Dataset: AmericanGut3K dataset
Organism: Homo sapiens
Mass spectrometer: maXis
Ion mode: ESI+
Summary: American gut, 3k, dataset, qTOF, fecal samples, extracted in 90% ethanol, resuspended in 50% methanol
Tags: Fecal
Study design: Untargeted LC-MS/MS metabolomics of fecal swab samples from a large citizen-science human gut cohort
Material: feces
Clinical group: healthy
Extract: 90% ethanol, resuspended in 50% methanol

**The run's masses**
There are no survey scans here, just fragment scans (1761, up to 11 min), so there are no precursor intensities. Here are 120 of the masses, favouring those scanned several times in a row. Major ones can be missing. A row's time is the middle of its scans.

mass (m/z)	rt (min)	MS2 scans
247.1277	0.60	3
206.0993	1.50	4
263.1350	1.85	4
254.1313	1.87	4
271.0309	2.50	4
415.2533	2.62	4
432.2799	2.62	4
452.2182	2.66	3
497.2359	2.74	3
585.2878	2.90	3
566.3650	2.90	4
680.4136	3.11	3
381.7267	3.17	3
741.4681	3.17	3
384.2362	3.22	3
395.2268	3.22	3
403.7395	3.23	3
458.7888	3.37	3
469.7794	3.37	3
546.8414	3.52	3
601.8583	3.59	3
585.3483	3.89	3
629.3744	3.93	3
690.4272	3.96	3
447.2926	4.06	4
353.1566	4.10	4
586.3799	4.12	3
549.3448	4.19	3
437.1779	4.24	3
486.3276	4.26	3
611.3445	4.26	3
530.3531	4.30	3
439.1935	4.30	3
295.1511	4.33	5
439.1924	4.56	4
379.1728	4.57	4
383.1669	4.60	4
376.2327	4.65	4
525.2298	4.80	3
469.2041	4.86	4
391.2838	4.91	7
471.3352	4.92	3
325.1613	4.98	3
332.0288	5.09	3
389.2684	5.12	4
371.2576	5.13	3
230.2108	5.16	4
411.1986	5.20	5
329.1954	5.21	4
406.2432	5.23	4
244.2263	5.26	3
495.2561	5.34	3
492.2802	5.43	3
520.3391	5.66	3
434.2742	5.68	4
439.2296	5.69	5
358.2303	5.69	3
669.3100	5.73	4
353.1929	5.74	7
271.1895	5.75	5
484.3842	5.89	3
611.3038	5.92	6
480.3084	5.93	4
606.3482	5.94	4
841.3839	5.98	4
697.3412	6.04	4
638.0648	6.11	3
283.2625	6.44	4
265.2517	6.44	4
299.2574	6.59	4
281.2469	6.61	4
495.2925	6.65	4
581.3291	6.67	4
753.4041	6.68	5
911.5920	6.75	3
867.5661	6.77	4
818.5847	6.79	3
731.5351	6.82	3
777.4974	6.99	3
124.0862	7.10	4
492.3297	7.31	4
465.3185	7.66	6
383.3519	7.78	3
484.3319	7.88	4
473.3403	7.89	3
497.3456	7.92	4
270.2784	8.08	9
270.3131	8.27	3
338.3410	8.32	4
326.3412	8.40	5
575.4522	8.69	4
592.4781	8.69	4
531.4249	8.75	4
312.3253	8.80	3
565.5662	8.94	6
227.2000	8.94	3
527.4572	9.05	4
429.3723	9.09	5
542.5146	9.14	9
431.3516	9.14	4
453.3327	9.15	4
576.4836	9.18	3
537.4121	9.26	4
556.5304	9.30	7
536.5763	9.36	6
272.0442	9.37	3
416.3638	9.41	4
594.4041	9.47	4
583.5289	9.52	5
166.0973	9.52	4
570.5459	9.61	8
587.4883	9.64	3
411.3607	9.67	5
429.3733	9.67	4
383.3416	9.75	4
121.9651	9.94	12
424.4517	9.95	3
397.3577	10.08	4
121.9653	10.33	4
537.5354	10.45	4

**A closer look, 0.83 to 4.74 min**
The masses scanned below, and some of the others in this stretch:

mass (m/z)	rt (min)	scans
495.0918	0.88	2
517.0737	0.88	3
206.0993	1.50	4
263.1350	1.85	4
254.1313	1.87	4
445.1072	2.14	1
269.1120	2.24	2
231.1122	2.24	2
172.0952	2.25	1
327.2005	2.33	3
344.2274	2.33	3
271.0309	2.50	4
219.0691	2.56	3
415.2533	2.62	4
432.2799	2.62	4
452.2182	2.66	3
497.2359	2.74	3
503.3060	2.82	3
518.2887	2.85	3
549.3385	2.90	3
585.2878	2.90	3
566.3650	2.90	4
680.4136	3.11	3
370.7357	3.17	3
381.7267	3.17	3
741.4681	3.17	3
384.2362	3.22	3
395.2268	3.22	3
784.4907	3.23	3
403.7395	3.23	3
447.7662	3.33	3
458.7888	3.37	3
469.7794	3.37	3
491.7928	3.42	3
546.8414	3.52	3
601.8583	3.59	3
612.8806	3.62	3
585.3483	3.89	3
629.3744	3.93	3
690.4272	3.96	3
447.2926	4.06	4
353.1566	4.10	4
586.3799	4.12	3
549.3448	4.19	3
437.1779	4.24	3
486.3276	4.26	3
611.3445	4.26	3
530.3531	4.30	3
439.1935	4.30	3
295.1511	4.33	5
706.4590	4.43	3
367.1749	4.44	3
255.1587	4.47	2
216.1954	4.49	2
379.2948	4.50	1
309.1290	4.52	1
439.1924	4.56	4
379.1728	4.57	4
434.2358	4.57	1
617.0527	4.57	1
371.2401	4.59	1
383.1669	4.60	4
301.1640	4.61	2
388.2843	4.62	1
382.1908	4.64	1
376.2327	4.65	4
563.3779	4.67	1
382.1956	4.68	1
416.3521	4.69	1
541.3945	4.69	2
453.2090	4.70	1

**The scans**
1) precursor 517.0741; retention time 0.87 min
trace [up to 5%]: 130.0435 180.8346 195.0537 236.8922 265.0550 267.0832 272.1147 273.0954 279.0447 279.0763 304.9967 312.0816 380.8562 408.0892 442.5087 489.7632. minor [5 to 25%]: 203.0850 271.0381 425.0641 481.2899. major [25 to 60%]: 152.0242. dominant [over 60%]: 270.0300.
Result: Best ion formula, uncertain: C16H20F2N6NaO6S2+.

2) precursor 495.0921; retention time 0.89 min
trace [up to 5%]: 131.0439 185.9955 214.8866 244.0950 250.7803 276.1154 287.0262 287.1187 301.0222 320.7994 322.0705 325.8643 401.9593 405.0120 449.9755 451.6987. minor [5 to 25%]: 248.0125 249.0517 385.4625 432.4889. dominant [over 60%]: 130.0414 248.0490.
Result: Best ion formula, uncertain: C16H21F2N6O6S2+. Another ion of the same compound would help confirm this.
Assigned peaks: 405.0120 C13H11F2N4O5S2+

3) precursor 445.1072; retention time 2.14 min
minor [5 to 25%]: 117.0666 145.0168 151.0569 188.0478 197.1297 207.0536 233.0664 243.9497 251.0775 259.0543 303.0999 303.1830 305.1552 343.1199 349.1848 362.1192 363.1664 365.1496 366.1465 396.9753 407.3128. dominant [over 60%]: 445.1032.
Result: Losses from the precursor: SO3 to 365.1496.

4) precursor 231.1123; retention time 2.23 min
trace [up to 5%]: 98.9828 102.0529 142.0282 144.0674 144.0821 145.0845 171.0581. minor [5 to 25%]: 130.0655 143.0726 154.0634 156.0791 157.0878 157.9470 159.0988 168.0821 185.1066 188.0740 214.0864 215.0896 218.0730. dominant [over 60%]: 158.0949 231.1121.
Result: Ion C13H15N2O2+, likely [M+H]+ of C13H14N2O2; structure open.
Ranked candidates for C13H14N2O2 [M+H]+: 0.43 Tetrahydroharman-3-carboxylic acid, CC1NC(C(=O)O)Cc2c1[nH]c1ccccc21; 0.57 something else
Assigned peaks: 130.0655 C9H8N+; 154.0634 C11H8N+; 156.0791 C11H10N+; 158.0949 C11H12N+; 185.1066 C12H13N2+; 214.0864 C13H12NO2+; 231.1121 C13H15N2O2+ (precursor)

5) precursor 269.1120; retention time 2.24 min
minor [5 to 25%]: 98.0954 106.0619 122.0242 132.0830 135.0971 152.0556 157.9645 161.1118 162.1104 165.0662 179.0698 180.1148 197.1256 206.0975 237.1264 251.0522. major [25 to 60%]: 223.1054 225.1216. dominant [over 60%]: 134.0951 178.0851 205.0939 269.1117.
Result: Ion C12H17N2O5+, likely [M+H]+ of C12H16N2O5; structure open.
Ranked candidates for C12H16N2O5 [M+H]+: 0.18 NC(CCCCn1c(C=O)ccc1C(=O)O)C(=O)O (in silico); 0.82 something else
Assigned peaks: 98.0954 C6H12N+; 134.0951 C9H12N+; 152.0556 C4H10NO5+; 165.0662 C8H9N2O2+; 178.0851 C10H12NO2+; 179.0698 C10H11O3+; 223.1054 C11H15N2O3+; 225.1216 C11H17N2O3+; 269.1117 C12H17N2O5+ (precursor)

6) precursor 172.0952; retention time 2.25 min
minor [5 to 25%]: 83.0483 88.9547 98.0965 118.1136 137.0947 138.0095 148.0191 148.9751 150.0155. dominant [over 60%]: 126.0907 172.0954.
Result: Ion C8H14NO3+, likely [M+H]+ of C8H13NO3; structure open. Class: Carboxylic acids and derivatives.
Assigned peaks: 83.0483 C5H7O+; 98.0965 C6H12N+; 126.0907 C7H12NO+; 172.0954 C8H14NO3+ (precursor)

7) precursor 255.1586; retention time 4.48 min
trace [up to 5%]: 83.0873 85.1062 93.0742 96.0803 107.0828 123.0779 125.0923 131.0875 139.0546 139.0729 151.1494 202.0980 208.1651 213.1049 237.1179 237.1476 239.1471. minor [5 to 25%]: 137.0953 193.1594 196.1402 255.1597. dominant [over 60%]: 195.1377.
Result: Ion C14H23O4+, likely [M+H]+ of C14H22O4; structure open. This scan alone may not settle the call.
Assigned peaks: 137.0953 C9H13O+; 195.1377 C12H19O2+; 255.1597 C14H23O4+ (precursor)

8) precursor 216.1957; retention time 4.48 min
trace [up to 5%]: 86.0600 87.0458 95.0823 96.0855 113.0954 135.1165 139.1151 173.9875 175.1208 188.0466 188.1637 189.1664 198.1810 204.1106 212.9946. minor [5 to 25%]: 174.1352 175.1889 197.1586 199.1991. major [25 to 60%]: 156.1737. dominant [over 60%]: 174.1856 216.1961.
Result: Ion C12H26NO2+, likely [M+H]+ of C12H25NO2; structure open. This scan alone may not settle the call.
Assigned peaks: 156.1737 C10H22N+; 174.1856 C10H24NO+; 216.1961 C12H26NO2+ (precursor)

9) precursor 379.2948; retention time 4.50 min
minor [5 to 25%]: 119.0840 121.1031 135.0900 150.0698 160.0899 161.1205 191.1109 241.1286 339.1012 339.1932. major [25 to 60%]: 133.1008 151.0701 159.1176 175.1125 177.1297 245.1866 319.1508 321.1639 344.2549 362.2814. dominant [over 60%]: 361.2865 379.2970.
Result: Best ion formula, uncertain: C22H39N2O3+. This scan alone may not settle the call.

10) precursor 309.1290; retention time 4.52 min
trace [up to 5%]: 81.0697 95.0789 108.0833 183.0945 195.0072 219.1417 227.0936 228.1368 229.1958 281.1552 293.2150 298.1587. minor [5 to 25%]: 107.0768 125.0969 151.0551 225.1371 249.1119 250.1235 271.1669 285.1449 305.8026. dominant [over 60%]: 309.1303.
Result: Best ion formula, uncertain: C14H22NaO6+. This scan alone may not settle the call.

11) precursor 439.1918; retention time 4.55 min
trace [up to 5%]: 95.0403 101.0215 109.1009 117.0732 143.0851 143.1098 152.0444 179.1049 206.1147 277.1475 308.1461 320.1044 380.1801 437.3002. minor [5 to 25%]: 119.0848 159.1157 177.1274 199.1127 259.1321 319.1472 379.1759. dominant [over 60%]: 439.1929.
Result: Best ion formula, uncertain: C20H32NaO9+. This scan alone may not settle the call.
Assigned peaks: 101.0215 C2H6NaO3+; 109.1009 C8H13+; 119.0848 C9H11+; 143.0851 C11H11+; 159.1157 C12H15+; 177.1274 C12H17O+; 179.1049 C11H15O2+; 379.1759 C20H27O7+; 439.1929 C20H32NaO9+ (precursor)

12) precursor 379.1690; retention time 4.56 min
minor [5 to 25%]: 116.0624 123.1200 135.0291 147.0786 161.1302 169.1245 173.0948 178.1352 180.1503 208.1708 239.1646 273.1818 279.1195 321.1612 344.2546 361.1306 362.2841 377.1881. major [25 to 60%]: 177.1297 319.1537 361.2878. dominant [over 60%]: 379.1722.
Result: Ion formula C18H28NaO7+; adduct and structure open. This scan alone may not settle the call.

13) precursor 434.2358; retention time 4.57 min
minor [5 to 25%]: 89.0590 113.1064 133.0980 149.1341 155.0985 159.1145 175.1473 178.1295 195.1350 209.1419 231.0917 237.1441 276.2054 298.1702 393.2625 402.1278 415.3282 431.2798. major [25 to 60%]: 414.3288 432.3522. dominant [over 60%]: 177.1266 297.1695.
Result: Best ion formula, uncertain: C20H36NO9+. This scan alone may not settle the call. Much of the strong signal is not assigned to this ion.

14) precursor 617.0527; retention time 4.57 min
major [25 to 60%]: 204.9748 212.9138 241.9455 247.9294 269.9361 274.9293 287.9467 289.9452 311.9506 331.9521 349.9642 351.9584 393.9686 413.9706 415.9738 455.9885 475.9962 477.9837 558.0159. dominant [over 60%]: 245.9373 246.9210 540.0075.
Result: Likely inorganic or metal-containing ion.

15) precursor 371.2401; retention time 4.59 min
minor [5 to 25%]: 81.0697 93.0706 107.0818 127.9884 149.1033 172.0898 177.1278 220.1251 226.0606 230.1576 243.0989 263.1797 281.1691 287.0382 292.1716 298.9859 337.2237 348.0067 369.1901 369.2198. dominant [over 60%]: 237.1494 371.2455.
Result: Low-mass fragments fit 81.0697 C6H9+.

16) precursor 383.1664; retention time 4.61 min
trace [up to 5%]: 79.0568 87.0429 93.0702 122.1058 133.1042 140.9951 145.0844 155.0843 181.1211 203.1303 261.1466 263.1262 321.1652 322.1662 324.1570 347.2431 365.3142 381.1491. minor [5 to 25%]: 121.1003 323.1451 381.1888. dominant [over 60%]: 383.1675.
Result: Ion C17H28NaO8+, likely [M+Na]+ of C17H28O8; structure open.
Assigned peaks: 87.0429 C4H7O2+; 93.0702 C7H9+; 121.1003 C9H13+; 145.0844 C7H13O3+; 155.0843 C12H11+; 263.1262 C15H19O4+; 321.1652 C16H26NaO5+; 323.1451 C15H24NaO6+; 383.1675 C17H28NaO8+ (precursor)

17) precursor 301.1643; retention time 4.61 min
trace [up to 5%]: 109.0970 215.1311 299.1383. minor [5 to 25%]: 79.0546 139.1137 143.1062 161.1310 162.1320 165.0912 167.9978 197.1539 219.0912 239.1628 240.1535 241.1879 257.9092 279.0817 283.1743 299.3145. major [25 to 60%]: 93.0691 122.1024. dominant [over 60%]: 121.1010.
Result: Ion C15H25O6+, likely [M+H]+ of C15H24O6; structure open.
Assigned peaks: 79.0546 C6H7+; 93.0691 C7H9+; 121.1010 C9H13+; 143.1062 C8H15O2+; 161.1310 C12H17+; 165.0912 C10H13O2+; 197.1539 C12H21O2+; 239.1628 C14H23O3+

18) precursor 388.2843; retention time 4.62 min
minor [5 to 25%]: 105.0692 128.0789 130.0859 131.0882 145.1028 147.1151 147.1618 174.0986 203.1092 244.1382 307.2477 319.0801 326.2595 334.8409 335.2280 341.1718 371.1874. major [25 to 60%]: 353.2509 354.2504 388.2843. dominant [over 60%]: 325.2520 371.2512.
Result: Best ion formula, uncertain: C24H38NO3+.

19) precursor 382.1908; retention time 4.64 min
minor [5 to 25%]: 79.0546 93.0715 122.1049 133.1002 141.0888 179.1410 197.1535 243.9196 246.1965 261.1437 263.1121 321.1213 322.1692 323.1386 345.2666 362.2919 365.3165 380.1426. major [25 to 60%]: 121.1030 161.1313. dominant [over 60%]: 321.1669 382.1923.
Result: Low-mass fragments fit 161.1313 C12H17+, 133.1002 C10H13+, 79.0546 C6H7+.

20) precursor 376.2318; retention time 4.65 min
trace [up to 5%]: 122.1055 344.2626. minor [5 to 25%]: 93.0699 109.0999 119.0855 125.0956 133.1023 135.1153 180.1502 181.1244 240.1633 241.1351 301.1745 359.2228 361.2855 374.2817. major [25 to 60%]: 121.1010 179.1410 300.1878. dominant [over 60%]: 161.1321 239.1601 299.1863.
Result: Ion formula C18H34NO7+; adduct and structure open. This scan alone may not settle the call.

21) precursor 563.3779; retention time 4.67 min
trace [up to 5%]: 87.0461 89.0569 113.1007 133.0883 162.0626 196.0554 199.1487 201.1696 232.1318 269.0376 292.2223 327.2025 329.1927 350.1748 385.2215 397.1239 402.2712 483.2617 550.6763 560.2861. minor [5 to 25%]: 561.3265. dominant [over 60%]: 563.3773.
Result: Best ion formula, uncertain: C27H56NaO10+. Another ion of the same compound would help confirm this.

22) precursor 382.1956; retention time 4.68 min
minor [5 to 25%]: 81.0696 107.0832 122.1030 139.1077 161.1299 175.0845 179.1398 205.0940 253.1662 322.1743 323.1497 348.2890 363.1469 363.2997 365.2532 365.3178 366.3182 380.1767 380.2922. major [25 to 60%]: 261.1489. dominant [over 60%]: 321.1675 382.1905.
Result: Losses from the precursor: C2H4O2 to 322.1743. Low-mass fragments fit 81.0696 C6H9+.

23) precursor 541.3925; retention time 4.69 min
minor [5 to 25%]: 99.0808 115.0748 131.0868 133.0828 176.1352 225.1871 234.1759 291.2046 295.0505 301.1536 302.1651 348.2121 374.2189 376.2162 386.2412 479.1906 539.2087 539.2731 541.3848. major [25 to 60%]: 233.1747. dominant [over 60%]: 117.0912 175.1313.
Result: Likely PPG (9), CC(O)COC(C)COC(C)COC(C)COC(C)COC(C)COC(C)COC(C)COC(C)CO (C27H56O10, [M+H]+). Class: Organooxygen compounds.
Ranked candidates for C27H56O10 [M+H]+: 0.83 PPG (9), CC(O)COC(C)COC(C)COC(C)COC(C)COC(C)COC(C)COC(C)COC(C)CO; 0.17 something else
Assigned peaks: 99.0808 C6H11O+; 115.0748 C6H11O2+; 117.0912 C6H13O2+; 175.1313 C9H19O3+; 233.1747 C12H25O4+

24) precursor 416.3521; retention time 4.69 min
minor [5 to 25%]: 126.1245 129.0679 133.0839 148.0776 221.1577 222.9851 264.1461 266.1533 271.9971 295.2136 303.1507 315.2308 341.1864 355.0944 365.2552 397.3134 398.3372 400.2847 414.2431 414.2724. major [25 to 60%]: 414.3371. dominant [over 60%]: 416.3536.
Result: Ion formula C27H46NO2+; adduct and structure open.

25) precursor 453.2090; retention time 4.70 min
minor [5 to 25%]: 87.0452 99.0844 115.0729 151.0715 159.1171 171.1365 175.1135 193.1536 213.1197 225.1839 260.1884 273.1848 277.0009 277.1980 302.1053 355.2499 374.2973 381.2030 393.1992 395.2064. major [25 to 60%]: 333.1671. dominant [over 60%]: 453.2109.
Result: Best ion formula, uncertain: C21H34NaO9+. This scan alone may not settle the call.

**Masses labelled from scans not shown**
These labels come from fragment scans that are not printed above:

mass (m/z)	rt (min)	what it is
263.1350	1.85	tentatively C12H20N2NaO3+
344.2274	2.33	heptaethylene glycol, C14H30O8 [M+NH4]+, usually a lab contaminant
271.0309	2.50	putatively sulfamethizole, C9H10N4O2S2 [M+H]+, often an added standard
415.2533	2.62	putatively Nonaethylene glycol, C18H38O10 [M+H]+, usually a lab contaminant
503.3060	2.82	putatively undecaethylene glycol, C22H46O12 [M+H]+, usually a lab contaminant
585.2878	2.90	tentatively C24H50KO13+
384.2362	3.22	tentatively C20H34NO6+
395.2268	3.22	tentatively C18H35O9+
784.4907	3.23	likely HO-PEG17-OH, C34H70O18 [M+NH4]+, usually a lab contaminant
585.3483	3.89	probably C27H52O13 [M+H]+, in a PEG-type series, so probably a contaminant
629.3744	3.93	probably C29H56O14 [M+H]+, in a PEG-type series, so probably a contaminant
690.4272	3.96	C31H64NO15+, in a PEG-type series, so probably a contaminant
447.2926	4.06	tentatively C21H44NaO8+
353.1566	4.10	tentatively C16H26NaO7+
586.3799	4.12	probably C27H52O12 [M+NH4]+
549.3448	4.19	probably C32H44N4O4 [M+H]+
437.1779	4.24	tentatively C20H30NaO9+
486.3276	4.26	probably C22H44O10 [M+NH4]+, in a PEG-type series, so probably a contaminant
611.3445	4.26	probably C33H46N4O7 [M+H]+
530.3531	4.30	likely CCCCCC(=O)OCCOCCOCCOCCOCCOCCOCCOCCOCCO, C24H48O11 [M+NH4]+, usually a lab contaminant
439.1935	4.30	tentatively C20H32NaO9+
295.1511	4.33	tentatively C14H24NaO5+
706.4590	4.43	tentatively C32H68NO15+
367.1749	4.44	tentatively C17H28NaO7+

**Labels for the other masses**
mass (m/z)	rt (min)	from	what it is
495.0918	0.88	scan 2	tentatively C16H21F2N6O6S2+
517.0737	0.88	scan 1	tentatively C16H20F2N6NaO6S2+
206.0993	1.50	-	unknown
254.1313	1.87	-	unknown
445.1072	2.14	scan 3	unknown
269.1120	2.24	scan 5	probably C12H16N2O5 [M+H]+
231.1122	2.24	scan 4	probably C13H14N2O2 [M+H]+
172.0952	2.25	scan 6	probably C8H13NO3 [M+H]+
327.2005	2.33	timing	probably [M+H]+ of the molecule that gives 344.2274 (heptaethylene glycol), usually a lab contaminant
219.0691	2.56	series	likely an ethoxylated polymer, in a series with steps of C2H4O
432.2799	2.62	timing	probably [M+NH4]+ of the molecule that gives 415.2533 (putatively Nonaethylene glycol), usually a lab contaminant
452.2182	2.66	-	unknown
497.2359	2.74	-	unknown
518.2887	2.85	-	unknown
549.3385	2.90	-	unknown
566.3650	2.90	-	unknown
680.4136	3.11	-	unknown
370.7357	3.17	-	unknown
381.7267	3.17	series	likely an ethoxylated polymer, in a series with steps of C2H4O
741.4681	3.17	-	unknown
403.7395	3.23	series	likely an ethoxylated polymer, in a series with steps of C2H4O
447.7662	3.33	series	likely an ethoxylated polymer, in a series with steps of C2H4O
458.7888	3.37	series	likely an ethoxylated polymer, in a series with steps of C2H4O
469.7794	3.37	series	likely an ethoxylated polymer, in a series with steps of C2H4O
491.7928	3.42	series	likely an ethoxylated polymer, in a series with steps of C2H4O
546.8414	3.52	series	likely an ethoxylated polymer, in a series with steps of C2H4O
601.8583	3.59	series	likely an ethoxylated polymer, in a series with steps of C2H4O
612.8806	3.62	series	likely an ethoxylated polymer, in a series with steps of C2H4O
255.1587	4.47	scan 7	probably C14H22O4 [M+H]+
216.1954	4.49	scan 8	probably C12H25NO2 [M+H]+
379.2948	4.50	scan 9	tentatively C22H39N2O3+
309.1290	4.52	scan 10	tentatively C14H22NaO6+
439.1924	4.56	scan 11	tentatively C20H32NaO9+
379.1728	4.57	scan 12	probably C18H28NaO7+
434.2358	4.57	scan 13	tentatively C20H36NO9+ (the spectrum may be mixed)
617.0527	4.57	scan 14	probably an inorganic or metal-containing ion
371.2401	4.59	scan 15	unknown
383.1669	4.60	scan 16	probably C17H28O8 [M+Na]+
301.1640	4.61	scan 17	probably C15H24O6 [M+H]+
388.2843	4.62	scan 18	tentatively C24H38NO3+
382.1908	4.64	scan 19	unknown
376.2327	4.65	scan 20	probably C18H34NO7+
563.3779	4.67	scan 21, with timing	probably [M+Na]+ of the molecule that gives 541.3945 (likely PPG (9)), usually a lab contaminant
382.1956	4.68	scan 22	unknown
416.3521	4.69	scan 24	probably C27H46NO2+
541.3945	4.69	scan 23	likely PPG (9), C27H56O10 [M+H]+, usually a lab contaminant
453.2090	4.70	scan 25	tentatively C21H34NaO9+

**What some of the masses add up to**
- At 2.33 min, 2 masses probably come from one molecule, heptaethylene glycol (C14H30O8), usually a lab contaminant: 344.2274 [M+NH4]+ and 327.2005 [M+H]+.
- At 2.62 min, 2 masses probably come from one molecule, putatively Nonaethylene glycol (C18H38O10), usually a lab contaminant: 415.2533 [M+H]+ and 432.2799 [M+NH4]+.
- At 4.69 min, 2 masses probably come from one molecule, likely PPG (9) (C27H56O10), usually a lab contaminant: 541.3945 [M+H]+ and 563.3779 [M+Na]+.